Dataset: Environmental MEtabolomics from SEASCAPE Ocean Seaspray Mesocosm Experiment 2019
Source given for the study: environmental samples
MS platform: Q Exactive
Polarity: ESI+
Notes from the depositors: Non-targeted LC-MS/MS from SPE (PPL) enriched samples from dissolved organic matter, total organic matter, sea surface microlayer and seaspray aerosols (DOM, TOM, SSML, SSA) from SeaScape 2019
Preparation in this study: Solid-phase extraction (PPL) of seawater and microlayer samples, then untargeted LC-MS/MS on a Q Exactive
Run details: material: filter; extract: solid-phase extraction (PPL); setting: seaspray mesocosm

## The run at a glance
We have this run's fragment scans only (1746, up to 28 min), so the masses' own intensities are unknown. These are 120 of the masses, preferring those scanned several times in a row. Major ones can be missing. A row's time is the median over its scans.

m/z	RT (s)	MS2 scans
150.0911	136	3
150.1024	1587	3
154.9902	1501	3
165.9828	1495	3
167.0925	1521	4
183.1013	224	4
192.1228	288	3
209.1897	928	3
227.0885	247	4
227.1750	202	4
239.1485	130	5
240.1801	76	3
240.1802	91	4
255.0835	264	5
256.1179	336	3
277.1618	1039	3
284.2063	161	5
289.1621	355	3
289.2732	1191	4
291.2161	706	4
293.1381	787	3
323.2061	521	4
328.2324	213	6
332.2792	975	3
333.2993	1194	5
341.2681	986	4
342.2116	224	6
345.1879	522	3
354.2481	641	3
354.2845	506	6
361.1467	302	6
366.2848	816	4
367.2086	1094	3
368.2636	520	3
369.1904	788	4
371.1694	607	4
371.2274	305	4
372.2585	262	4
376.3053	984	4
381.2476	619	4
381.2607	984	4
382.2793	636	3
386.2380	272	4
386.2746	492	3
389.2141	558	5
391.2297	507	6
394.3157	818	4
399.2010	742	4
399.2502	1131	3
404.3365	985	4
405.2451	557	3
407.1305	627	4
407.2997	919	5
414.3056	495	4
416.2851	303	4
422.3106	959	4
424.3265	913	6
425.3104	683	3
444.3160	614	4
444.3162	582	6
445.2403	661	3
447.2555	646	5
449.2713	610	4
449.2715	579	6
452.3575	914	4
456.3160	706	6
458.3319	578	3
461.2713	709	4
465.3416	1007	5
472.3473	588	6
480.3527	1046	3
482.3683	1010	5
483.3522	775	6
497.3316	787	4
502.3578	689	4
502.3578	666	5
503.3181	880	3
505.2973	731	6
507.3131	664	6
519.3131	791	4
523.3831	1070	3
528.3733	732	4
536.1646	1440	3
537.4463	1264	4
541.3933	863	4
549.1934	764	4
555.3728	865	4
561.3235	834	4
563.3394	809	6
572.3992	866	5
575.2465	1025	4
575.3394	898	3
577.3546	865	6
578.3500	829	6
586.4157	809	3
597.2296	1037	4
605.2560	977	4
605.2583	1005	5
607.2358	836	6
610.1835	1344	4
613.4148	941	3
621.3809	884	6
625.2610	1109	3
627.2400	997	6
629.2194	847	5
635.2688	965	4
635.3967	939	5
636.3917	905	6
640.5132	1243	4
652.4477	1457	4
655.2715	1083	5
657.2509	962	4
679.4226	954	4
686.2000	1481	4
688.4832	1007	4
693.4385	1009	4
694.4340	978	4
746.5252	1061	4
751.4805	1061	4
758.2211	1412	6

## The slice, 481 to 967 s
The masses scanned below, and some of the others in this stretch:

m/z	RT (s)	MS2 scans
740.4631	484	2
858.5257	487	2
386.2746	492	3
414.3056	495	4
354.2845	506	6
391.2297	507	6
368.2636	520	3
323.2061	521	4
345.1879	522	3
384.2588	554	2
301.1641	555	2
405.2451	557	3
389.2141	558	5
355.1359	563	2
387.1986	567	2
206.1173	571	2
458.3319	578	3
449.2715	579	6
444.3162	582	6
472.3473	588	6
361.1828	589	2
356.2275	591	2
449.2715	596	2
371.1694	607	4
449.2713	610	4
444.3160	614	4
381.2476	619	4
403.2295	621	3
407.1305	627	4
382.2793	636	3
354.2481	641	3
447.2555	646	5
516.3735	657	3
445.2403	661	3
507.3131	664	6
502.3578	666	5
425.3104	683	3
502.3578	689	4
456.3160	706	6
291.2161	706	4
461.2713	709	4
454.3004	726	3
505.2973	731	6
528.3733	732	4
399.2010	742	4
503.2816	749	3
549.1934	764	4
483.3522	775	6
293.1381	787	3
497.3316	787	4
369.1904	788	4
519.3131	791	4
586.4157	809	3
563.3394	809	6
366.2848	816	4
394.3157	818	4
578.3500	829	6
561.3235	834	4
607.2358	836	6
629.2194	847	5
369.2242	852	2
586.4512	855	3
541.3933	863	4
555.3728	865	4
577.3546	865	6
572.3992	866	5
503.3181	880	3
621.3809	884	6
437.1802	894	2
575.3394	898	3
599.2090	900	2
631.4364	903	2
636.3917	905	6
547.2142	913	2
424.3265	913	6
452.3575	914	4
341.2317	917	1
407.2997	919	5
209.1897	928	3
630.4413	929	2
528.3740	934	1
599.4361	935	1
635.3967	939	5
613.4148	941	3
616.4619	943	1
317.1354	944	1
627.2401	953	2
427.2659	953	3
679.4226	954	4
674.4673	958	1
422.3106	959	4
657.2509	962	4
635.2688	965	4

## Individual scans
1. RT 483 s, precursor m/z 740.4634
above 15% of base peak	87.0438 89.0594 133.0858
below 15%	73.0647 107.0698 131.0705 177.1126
Likely HO-PEG16-OH, OCCOCCOCCOCCOCCOCCOCCOCCOCCOCCOCCOCCOCCOCCOCCOCCO (C32H66O17, [M+NH4]+). Estimated probability 0.84. Class: Organooxygen compounds.
Possible structures for C32H66O17 [M+NH4]+ (probability): HO-PEG16-OH, OCCOCCOCCOCCOCCOCCOCCOCCOCCOCCOCCOCCOCCOCCOCCOCCO (84%); something else (16%)
Assigned peaks: 177.1126: C8H17O4+ (*CCOCCOCCOCCO); 133.0858: C6H13O3+ (*CCOCCOCCO); 107.0698: C4H11O3+ (*OCCOCCO); 89.0594: C4H9O2+ (*CCOCCO); 87.0438: C4H7O2+

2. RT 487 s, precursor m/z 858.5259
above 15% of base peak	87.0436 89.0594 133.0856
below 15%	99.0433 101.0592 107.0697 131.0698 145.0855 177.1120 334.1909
Ion formula probably C37H80NO20+. Estimated probability 0.69.
Assigned peaks: 177.1120: C8H17O4+; 145.0855: C7H13O3+; 133.0856: C6H13O3+; 131.0698: C6H11O3+; 107.0697: C4H11O3+; 101.0592: C5H9O2+; 89.0594: C4H9O2+; 87.0436: C4H7O2+

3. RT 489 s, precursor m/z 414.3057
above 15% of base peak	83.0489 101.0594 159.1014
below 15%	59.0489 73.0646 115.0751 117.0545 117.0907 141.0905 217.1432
Ion formula probably C19H44NO8+. Estimated probability 0.68.
Assigned peaks: 217.1432: C11H21O4+; 159.1014: C8H15O3+; 141.0905: C8H13O2+; 117.0907: C6H13O2+; 117.0545: C5H9O3+; 115.0751: C6H11O2+; 101.0594: C5H9O2+; 83.0489: C5H7O+; 73.0646: C4H9O+; 59.0489: C3H7O+

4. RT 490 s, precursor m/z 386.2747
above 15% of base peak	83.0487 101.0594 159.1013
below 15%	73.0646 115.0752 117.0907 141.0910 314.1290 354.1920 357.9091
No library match. No confident formula. Fragments with one fitting formula: 159.1013 C8H15O3+, 141.0910 C8H13O2+, 117.0907 C6H13O2+, 115.0752 C6H11O2+, 101.0594 C5H9O2+, 83.0487 C5H7O+, 73.0646 C4H9O+.

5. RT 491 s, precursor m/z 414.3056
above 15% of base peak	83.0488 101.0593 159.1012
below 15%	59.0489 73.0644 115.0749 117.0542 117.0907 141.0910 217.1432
Ion formula probably C19H44NO8+. Estimated probability 0.68.
Assigned peaks: 217.1432: C11H21O4+; 159.1012: C8H15O3+; 141.0910: C8H13O2+; 117.0907: C6H13O2+; 117.0542: C5H9O3+; 115.0749: C6H11O2+; 101.0593: C5H9O2+; 83.0488: C5H7O+; 73.0644: C4H9O+; 59.0489: C3H7O+

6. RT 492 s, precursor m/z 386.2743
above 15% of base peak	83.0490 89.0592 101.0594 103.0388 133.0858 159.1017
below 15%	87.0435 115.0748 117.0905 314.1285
Ion formula probably C17H40NO8+. This spectrum alone may not be enough to confirm it. Estimated probability 0.71.
Possible structures for C17H36O8 [M+NH4]+ (probability): pentaerythritol propoxylate (5/4 PO/OH), CC(O)COCC(COCC(C)O)(COCC(C)O)COCC(C)O (11%); OCCCOCC(COCCCO)(COCCCO)COCCCO (9%); something else (80%)
Assigned peaks: 159.1017: C8H15O3+; 133.0858: C6H13O3+; 117.0905: C6H13O2+; 115.0748: C6H11O2+; 103.0388: C4H7O3+; 101.0594: C5H9O2+; 89.0592: C4H9O2+; 87.0435: C4H7O2+; 83.0490: C5H7O+

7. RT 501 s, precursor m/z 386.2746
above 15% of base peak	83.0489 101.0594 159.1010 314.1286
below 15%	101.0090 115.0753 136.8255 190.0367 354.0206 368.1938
Ion formula probably C17H40NO8+. Another ion of the same compound would help confirm this. Estimated probability 0.56.
Assigned peaks: 159.1010: C8H15O3+; 115.0753: C6H11O2+; 101.0594: C5H9O2+; 83.0489: C5H7O+

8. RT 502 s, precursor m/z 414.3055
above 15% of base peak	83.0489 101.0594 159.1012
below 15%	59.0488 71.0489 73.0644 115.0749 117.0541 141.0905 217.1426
Ion formula probably C19H44NO8+. Estimated probability 0.68.
Assigned peaks: 217.1426: C11H21O4+; 159.1012: C8H15O3+; 141.0905: C8H13O2+; 117.0541: C5H9O3+; 115.0749: C6H11O2+; 101.0594: C5H9O2+; 83.0489: C5H7O+; 73.0644: C4H9O+; 71.0489: C4H7O+; 59.0488: C3H7O+

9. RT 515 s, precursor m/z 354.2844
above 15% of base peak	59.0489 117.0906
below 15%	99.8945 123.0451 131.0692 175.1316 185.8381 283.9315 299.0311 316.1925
Ion formula probably C17H40NO6+. This scan alone may not settle the call. Estimated probability 0.71.
Assigned peaks: 175.1316: C9H19O3+; 131.0692: C6H11O3+; 117.0906: C6H13O2+; 59.0489: C3H7O+

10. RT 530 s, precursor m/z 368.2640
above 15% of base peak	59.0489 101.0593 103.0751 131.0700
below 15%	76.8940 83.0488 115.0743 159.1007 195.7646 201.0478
C17H38NO7+; most likely C17H34O7 as [M+NH4]+. No structure assigned. Estimated probability 0.90.
Assigned peaks: 159.1007: C8H15O3+; 131.0700: C6H11O3+; 115.0743: C6H11O2+; 103.0751: C5H11O2+; 101.0593: C5H9O2+; 83.0488: C5H7O+; 59.0489: C3H7O+

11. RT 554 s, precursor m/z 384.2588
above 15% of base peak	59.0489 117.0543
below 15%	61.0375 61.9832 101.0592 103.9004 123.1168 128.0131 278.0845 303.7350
C17H38NO8+; most likely C17H34O8 as [M+NH4]+. No structure assigned. Estimated probability 0.82.
Possible structures for C17H34O8 [M+NH4]+ (probability): CCCCOCCOCCOCCOCCOCCOCC(=O)OC (15%); something else (85%)
Assigned peaks: 123.1168: C9H15+; 117.0543: C5H9O3+; 101.0592: C5H9O2+; 59.0489: C3H7O+

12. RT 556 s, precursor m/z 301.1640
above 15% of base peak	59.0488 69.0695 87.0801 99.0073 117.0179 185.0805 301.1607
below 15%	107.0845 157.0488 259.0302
Ion formula probably C15H25O6+. Estimated probability 0.86.
Assigned peaks: 301.1607: C15H25O6+ precursor; 185.0805: C9H13O4+ (C6H12O2 lost); 157.0488: C7H9O4+ (C8H16O2 lost); 117.0179: C4H5O4+ (C11H20O2 lost); 107.0845: C8H11+ (C7H14O6 lost); 99.0073: C4H3O3+; 87.0801: C5H11O+; 69.0695: C5H9+; 59.0488: C3H7O+

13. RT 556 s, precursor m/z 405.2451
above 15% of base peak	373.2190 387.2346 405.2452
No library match. Formula candidates: C24H37O3S+, score 0.30. Losses from the precursor: H2O to 387.2346, CH4O to 373.2190.

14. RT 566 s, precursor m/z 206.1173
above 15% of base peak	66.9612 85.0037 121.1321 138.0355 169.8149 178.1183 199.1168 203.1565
Ion formula probably C12H16NO2+.

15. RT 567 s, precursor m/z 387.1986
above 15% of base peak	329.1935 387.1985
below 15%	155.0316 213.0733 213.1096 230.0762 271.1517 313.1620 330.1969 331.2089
Ion formula probably C17H32NaO8+. Estimated probability 0.50.
Assigned peaks: 387.1985: C17H32NaO8+ precursor; 331.2089: C15H32NaO6+ (C2O2 lost); 329.1935: C15H30NaO6+ (C2H2O2 lost); 271.1517: C12H24NaO5+ (C5H8O3 lost); 213.0733: C8H14NaO5+ (C9H18O3 lost); 155.0316: C5H8NaO4+

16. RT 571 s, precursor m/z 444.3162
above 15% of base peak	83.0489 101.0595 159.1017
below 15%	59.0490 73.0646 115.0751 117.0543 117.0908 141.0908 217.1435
C20H46NO9+; most likely C20H42O9 as [M+NH4]+. No structure assigned. Estimated probability 0.85. Class: Organooxygen compounds.
Assigned peaks: 217.1435: C11H21O4+; 159.1017: C8H15O3+; 141.0908: C8H13O2+; 117.0908: C6H13O2+; 117.0543: C5H9O3+; 115.0751: C6H11O2+; 101.0595: C5H9O2+; 83.0489: C5H7O+; 73.0646: C4H9O+; 59.0490: C3H7O+

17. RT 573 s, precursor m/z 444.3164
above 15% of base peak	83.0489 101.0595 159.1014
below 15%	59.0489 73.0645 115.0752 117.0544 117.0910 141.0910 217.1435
C20H46NO9+; most likely C20H42O9 as [M+NH4]+. No structure assigned. Estimated probability 0.85. Class: Organooxygen compounds.
Assigned peaks: 217.1435: C11H21O4+; 159.1014: C8H15O3+; 141.0910: C8H13O2+; 117.0910: C6H13O2+; 117.0544: C5H9O3+; 115.0752: C6H11O2+; 101.0595: C5H9O2+; 83.0489: C5H7O+; 73.0645: C4H9O+; 59.0489: C3H7O+

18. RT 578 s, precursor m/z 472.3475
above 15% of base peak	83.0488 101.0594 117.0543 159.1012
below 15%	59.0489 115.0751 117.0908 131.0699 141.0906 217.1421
Ion formula probably C22H50NO9+. Estimated probability 0.53.
Assigned peaks: 217.1421: C11H21O4+; 159.1012: C8H15O3+; 141.0906: C8H13O2+; 131.0699: C6H11O3+; 117.0908: C6H13O2+; 117.0543: C5H9O3+; 115.0751: C6H11O2+; 101.0594: C5H9O2+; 83.0488: C5H7O+; 59.0489: C3H7O+

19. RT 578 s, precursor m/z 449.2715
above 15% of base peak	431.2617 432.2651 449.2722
Appears at about the same time as scan 16, and the two masses fit one molecule, C20H42O9, as [M+NH4]+ there and [M+Na]+ here. So this ion is probably C20H42NaO9+.
Assigned peaks: 449.2722: C20H42NaO9+ precursor; 431.2617: C20H40NaO8+ (H2O lost)

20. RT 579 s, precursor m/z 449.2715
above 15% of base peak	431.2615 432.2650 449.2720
Appears at about the same time as scan 16, and the two masses fit one molecule, C20H42O9, as [M+NH4]+ there and [M+Na]+ here. So this ion is probably C20H42NaO9+.
Assigned peaks: 449.2720: C20H42NaO9+ precursor; 431.2615: C20H40NaO8+ (H2O lost)

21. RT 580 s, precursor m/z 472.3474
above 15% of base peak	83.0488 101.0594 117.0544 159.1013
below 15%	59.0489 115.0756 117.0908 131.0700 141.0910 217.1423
Ion formula probably C22H50NO9+. Estimated probability 0.53.
Assigned peaks: 217.1423: C11H21O4+; 159.1013: C8H15O3+; 141.0910: C8H13O2+; 131.0700: C6H11O3+; 117.0908: C6H13O2+; 117.0544: C5H9O3+; 115.0756: C6H11O2+; 101.0594: C5H9O2+; 83.0488: C5H7O+; 59.0489: C3H7O+

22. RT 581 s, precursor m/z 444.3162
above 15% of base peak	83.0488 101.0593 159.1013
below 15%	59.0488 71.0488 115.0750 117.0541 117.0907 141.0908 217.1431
C20H46NO9+; most likely C20H42O9 as [M+NH4]+. No structure assigned. Estimated probability 0.85. Class: Organooxygen compounds.
Assigned peaks: 217.1431: C11H21O4+; 159.1013: C8H15O3+; 141.0908: C8H13O2+; 117.0907: C6H13O2+; 117.0541: C5H9O3+; 115.0750: C6H11O2+; 101.0593: C5H9O2+; 83.0488: C5H7O+; 71.0488: C4H7O+; 59.0488: C3H7O+

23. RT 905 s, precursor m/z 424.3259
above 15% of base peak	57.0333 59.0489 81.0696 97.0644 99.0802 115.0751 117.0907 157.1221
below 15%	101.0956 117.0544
[M+NH4]+ of C21H42O7; best candidate, uncertain: C=CCOCC(C)OCC(C)OCC(C)OCC(C)OCC(C)OCC(C)O. Estimated probability 0.62. Class: Organooxygen compounds.
Possible structures for C21H42O7 [M+NH4]+ (probability): C=CCOCC(C)OCC(C)OCC(C)OCC(C)OCC(C)OCC(C)O (62%); C=CCOC(C)COC(C)COC(C)COC(C)COC(C)COC(C)CO (in silico) (3%); something else (35%)
Assigned peaks: 157.1221: C9H17O2+; 117.0907: C6H13O2+; 117.0544: C5H9O3+; 115.0751: C6H11O2+; 101.0956: C6H13O+; 99.0802: C6H11O+; 97.0644: C6H9O+; 81.0696: C6H9+; 59.0489: C3H7O+; 57.0333: C3H5O+

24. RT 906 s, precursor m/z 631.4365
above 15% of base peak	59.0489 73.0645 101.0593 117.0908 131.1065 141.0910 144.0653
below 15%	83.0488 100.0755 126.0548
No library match. No confident formula. Fragments with one fitting formula: 144.0653 C6H10NO3+, 141.0910 C8H13O2+, 131.1065 C7H15O2+, 126.0548 C6H8NO2+, 117.0908 C6H13O2+, 101.0593 C5H9O2+, 100.0755 C5H10NO+, 83.0488 C5H7O+, 73.0645 C4H9O+, 59.0489 C3H7O+.

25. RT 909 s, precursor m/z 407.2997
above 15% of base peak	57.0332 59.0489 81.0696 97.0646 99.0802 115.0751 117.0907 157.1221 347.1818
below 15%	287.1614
[M+H]+ of C21H42O7; best candidate, uncertain: C=CCOCC(C)OCC(C)OCC(C)OCC(C)OCC(C)OCC(C)O. Estimated probability 0.55. Class: Organooxygen compounds.
Possible structures for C21H42O7 [M+H]+ (probability): C=CCOCC(C)OCC(C)OCC(C)OCC(C)OCC(C)OCC(C)O (55%); something else (45%)
Assigned peaks: 157.1221: C9H17O2+; 117.0907: C6H13O2+; 115.0751: C6H11O2+; 99.0802: C6H11O+; 97.0646: C6H9O+; 81.0696: C6H9+; 59.0489: C3H7O+; 57.0332: C3H5O+

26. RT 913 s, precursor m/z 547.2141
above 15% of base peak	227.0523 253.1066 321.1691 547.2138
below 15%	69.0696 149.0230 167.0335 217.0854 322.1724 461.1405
C26H36NaO11+; most likely C26H36O11 as [M+Na]+. No structure assigned. Estimated probability 0.82.
Assigned peaks: 547.2138: C26H36NaO11+ precursor; 461.1405: C21H26NaO10+ (C5H10O lost); 321.1691: C18H25O5+; 253.1066: C13H17O5+; 227.0523: C8H12NaO6+; 217.0854: C13H13O3+; 167.0335: C8H7O4+; 149.0230: C8H5O3+; 69.0696: C5H9+

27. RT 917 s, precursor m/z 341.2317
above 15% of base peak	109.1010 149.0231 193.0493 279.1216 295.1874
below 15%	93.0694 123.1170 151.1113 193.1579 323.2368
Ion formula probably C19H33O5+.

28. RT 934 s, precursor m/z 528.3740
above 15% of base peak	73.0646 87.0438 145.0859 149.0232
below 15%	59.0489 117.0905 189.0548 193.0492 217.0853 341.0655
C25H54NO10+; most likely C25H50O10 as [M+NH4]+. No structure assigned. Estimated probability 0.82.
Assigned peaks: 193.0492: C10H9O4+; 189.0548: C11H9O3+; 149.0232: C8H5O3+; 145.0859: C7H13O3+; 87.0438: C4H7O2+; 73.0646: C4H9O+; 59.0489: C3H7O+

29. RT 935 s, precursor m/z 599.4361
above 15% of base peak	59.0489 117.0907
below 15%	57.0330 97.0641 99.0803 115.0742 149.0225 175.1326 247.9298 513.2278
Likely PPG (10), CC(O)COC(C)COC(C)COC(C)COC(C)COC(C)COC(C)COC(C)COC(C)COC(C)CO (C30H62O11, [M+H]+). Estimated probability 0.70. Class: Organooxygen compounds.
Possible structures for C30H62O11 [M+H]+ (probability): PPG (10), CC(O)COC(C)COC(C)COC(C)COC(C)COC(C)COC(C)COC(C)COC(C)COC(C)CO (70%); CC(O)COC(C)COC(C)COC(C)COC(C)COCC(C)OCC(C)OCC(C)OCC(C)OCC(C)O (5%); something else (25%)
Assigned peaks: 149.0225: C8H5O3+; 117.0907: C6H13O2+; 115.0742: C6H11O2+; 97.0641: C6H9O+; 59.0489: C3H7O+; 57.0330: C3H5O+

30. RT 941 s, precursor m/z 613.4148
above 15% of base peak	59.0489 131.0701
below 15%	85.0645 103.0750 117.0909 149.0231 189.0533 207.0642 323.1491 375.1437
Ion formula probably C30H61O12+. Another ion of the same compound would help confirm this. Estimated probability 0.83.
Assigned peaks: 323.1491: C17H23O6+; 207.0642: C11H11O4+; 149.0231: C8H5O3+; 131.0701: C6H11O3+; 117.0909: C6H13O2+; 103.0750: C5H11O2+; 59.0489: C3H7O+

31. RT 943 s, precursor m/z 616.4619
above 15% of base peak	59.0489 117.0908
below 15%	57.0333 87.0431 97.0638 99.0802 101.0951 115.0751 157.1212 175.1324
Likely PPG (10), CC(O)COC(C)COC(C)COC(C)COC(C)COC(C)COC(C)COC(C)COC(C)COC(C)CO (C30H62O11, [M+NH4]+). Estimated probability 0.80. Class: Organooxygen compounds.
Possible structures for C30H62O11 [M+NH4]+ (probability): PPG (10), CC(O)COC(C)COC(C)COC(C)COC(C)COC(C)COC(C)COC(C)COC(C)COC(C)CO (80%); CC(O)COC(C)COC(C)COC(C)COC(C)COCC(C)OCC(C)OCC(C)OCC(C)OCC(C)O (6%); something else (14%)
Assigned peaks: 175.1324: C9H19O3+; 117.0908: C6H13O2+; 115.0751: C6H11O2+; 99.0802: C6H11O+; 59.0489: C3H7O+; 57.0333: C3H5O+

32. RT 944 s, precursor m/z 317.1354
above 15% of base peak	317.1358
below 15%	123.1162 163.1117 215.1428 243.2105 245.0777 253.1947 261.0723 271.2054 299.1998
Ion formula probably C16H22NaO5+.

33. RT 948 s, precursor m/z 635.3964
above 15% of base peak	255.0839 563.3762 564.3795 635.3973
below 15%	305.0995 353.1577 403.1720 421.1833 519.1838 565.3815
C30H60NaO12+; most likely C30H60O12 as [M+Na]+. No structure assigned. Another ion of the same compound would help confirm this. Estimated probability 0.89.

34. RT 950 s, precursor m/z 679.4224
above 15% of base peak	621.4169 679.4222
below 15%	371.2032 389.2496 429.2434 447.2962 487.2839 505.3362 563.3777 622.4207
Ion formula probably C32H64NaO13+. Estimated probability 0.69.
Possible structures for C32H64O13 [M+Na]+ (probability): CC(O)COC(C)COC(C)COC(C)COC(C)COC(C)COC(C)COC(C)COC(C)COC(C)COCC(=O)O (in silico) (14%); something else (86%)
Assigned peaks: 679.4222: C32H64NaO13+ precursor; 621.4169: C30H62NaO11+ (C2H2O2 lost); 563.3777: C29H55O10+; 505.3362: C26H49O9+; 389.2496: C18H38NaO7+; 371.2032: C17H32NaO7+

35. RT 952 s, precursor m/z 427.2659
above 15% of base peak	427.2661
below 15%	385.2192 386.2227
C21H40NaO7+; most likely C21H40O7 as [M+Na]+. No structure assigned. Another ion of the same compound would help confirm this. Estimated probability 0.85.
Assigned peaks: 427.2661: C21H40NaO7+ precursor; 385.2192: C18H34NaO7+ (C3H6 lost)

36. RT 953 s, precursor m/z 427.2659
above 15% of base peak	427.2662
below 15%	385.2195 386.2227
C21H40NaO7+; most likely C21H40O7 as [M+Na]+. No structure assigned. Another ion of the same compound would help confirm this. Estimated probability 0.86.
Assigned peaks: 427.2662: C21H40NaO7+ precursor; 385.2195: C18H34NaO7+ (C3H6 lost)

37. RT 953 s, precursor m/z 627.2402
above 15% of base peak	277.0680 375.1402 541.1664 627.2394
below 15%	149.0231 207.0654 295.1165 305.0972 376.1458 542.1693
C31H40NaO12+; most likely C31H40O12 as [M+Na]+. No structure assigned. Estimated probability 0.86.
Assigned peaks: 627.2394: C31H40NaO12+ precursor; 541.1664: C26H30NaO11+ (C5H10O lost); 375.1402: C18H24NaO7+; 295.1165: C15H19O6+; 277.0680: C12H14NaO6+; 207.0654: C11H11O4+; 149.0231: C8H5O3+

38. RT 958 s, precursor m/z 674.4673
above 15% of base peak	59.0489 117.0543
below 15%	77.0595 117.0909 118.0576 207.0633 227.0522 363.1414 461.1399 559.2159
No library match. No confident formula. Fragments with one fitting formula: 117.0909 C6H13O2+, 117.0543 C5H9O3+, 59.0489 C3H7O+.

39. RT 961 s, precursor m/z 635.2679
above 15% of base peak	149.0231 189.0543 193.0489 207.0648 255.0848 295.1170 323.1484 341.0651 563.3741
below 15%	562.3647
C32H43O13+; most likely C32H42O13 as [M+H]+. No structure assigned. Another ion of the same compound would help confirm this. Estimated probability 0.87.
Assigned peaks: 341.0651: C18H13O7+; 323.1484: C17H23O6+; 295.1170: C15H19O6+; 255.0848: C12H15O6+; 207.0648: C11H11O4+; 193.0489: C10H9O4+; 189.0543: C11H9O3+; 149.0231: C8H5O3+

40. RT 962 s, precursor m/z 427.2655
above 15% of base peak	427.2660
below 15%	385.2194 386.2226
C21H40NaO7+; most likely C21H40O7 as [M+Na]+. No structure assigned. Another ion of the same compound would help confirm this. Estimated probability 0.86.
Assigned peaks: 427.2660: C21H40NaO7+ precursor; 385.2194: C18H34NaO7+ (C3H6 lost)

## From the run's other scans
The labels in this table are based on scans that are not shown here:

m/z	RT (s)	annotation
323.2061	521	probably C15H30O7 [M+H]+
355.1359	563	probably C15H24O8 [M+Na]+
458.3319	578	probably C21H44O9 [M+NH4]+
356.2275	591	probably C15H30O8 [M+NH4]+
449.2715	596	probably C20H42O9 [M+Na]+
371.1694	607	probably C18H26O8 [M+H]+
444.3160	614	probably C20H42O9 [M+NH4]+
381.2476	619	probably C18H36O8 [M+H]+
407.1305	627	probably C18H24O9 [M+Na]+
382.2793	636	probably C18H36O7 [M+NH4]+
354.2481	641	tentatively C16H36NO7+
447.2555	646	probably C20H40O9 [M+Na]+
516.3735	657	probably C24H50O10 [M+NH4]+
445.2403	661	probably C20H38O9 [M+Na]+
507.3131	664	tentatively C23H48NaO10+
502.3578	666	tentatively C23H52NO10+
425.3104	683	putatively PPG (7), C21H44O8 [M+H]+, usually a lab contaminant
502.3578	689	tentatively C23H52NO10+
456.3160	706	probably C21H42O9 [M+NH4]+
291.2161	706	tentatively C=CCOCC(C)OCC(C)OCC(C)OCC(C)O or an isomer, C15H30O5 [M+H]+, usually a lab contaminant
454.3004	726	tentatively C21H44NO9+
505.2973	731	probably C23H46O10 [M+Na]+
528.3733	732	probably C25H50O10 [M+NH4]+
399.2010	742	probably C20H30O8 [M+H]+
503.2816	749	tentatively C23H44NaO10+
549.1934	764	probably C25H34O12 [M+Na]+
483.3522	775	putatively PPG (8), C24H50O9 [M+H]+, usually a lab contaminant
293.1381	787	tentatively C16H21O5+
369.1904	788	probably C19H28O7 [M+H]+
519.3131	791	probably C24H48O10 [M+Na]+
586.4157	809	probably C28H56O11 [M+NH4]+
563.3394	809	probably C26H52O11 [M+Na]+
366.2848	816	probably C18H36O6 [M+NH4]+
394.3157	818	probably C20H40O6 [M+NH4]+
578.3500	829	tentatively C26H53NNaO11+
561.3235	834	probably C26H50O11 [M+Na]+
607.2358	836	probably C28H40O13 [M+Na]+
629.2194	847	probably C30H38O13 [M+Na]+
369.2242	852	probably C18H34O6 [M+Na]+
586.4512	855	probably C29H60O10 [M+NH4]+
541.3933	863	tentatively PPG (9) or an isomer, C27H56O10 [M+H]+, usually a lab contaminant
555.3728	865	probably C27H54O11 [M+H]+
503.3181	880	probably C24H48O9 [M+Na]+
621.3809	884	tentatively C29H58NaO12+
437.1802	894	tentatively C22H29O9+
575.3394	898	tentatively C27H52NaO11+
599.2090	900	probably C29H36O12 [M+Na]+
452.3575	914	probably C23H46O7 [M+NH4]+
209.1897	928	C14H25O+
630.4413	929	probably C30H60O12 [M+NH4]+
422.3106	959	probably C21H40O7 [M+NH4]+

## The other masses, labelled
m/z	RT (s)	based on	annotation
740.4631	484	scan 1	likely HO-PEG16-OH, C32H66O17 [M+NH4]+, usually a lab contaminant
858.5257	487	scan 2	tentatively C37H80NO20+, in a PEG-type series, so probably a contaminant
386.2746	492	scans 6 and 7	tentatively C17H40NO8+
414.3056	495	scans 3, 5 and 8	tentatively C19H44NO8+
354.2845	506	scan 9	tentatively C17H40NO6+
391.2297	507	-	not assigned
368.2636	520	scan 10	probably C17H34O7 [M+NH4]+
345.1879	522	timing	probably [M+Na]+ of the molecule that gives 323.2061 (C15H30O7)
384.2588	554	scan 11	probably C17H34O8 [M+NH4]+
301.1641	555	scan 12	tentatively C15H25O6+
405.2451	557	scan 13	not assigned
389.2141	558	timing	probably [M+Na]+ of the molecule that gives 384.2588 (C17H34O8)
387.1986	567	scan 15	tentatively C17H32NaO8+
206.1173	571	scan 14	tentatively C12H16NO2+
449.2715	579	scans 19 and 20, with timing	probably [M+Na]+ of the molecule that gives 444.3162 (C20H42O9)
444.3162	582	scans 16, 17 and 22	probably C20H42O9 [M+NH4]+
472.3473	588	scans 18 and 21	tentatively C22H50NO9+
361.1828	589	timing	probably [M+Na]+ of the molecule that gives 356.2275 (C15H30O8)
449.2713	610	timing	probably [M+Na]+ of the molecule that gives 444.3160 (C20H42O9)
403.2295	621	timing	probably [M+Na]+ of the molecule that gives 381.2476 (C18H36O8)
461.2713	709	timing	probably [M+Na]+ of the molecule that gives 456.3160 (C21H42O9)
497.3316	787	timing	probably [M+H]+ of the molecule that gives 519.3131 (C24H48O10)
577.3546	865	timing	probably [M+Na]+ of the molecule that gives 555.3728 (C27H54O11)
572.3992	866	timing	probably [M+NH4]+ of the molecule that gives 555.3728 (C27H54O11)
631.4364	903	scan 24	not assigned
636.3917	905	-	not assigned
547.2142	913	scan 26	probably C26H36O11 [M+Na]+
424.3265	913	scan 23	tentatively C=CCOCC(C)OCC(C)OCC(C)OCC(C)OCC(C)OCC(C)O, C21H42O7 [M+NH4]+, usually a lab contaminant
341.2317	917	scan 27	tentatively C19H33O5+
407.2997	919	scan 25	tentatively C=CCOCC(C)OCC(C)OCC(C)OCC(C)OCC(C)OCC(C)O, C21H42O7 [M+H]+, usually a lab contaminant
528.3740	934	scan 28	probably C25H50O10 [M+NH4]+
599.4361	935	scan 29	likely PPG (10), C30H62O11 [M+H]+, usually a lab contaminant
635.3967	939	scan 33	probably C30H60O12 [M+Na]+
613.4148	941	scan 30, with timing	probably [M+H]+ of the molecule that gives 635.3967 (C30H60O12)
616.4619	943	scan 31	likely PPG (10), C30H62O11 [M+NH4]+, usually a lab contaminant
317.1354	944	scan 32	tentatively C16H22NaO5+
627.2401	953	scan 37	probably C31H40O12 [M+Na]+
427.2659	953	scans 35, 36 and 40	probably C21H40O7 [M+Na]+
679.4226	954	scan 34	tentatively C32H64NaO13+
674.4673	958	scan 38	not assigned
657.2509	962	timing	probably [M+Na]+ of the molecule that gives 635.2688 (C32H42O13)
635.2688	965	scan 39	probably C32H42O13 [M+H]+

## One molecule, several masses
- At 521 s, 2 masses probably come from one molecule, C15H30O7: 323.2061 [M+H]+ and 345.1879 [M+Na]+.
- At 554 s, 2 masses probably come from one molecule, C17H34O8: 384.2588 [M+NH4]+ and 389.2141 [M+Na]+.
- At 582 s, 2 masses probably come from one molecule, C20H42O9: 444.3162 [M+NH4]+ and 449.2715 [M+Na]+.
- At 591 s, 2 masses probably come from one molecule, C15H30O8: 356.2275 [M+NH4]+ and 361.1828 [M+Na]+.
- At 614 s, 2 masses probably come from one molecule, C20H42O9: 444.3160 [M+NH4]+ and 449.2713 [M+Na]+.
- At 619 s, 2 masses probably come from one molecule, C18H36O8: 381.2476 [M+H]+ and 403.2295 [M+Na]+.
- At 706 s, 2 masses probably come from one molecule, C21H42O9: 456.3160 [M+NH4]+ and 461.2713 [M+Na]+.
- At 791 s, 2 masses probably come from one molecule, C24H48O10: 519.3131 [M+Na]+ and 497.3316 [M+H]+.
- At 865 s, 3 masses probably come from one molecule, C27H54O11: 555.3728 [M+H]+, 577.3546 [M+Na]+ and 572.3992 [M+NH4]+.
- At 939 s, 2 masses probably come from one molecule, C30H60O12: 635.3967 [M+Na]+ and 613.4148 [M+H]+.
- At 965 s, 2 masses probably come from one molecule, C32H42O13: 635.2688 [M+H]+ and 657.2509 [M+Na]+.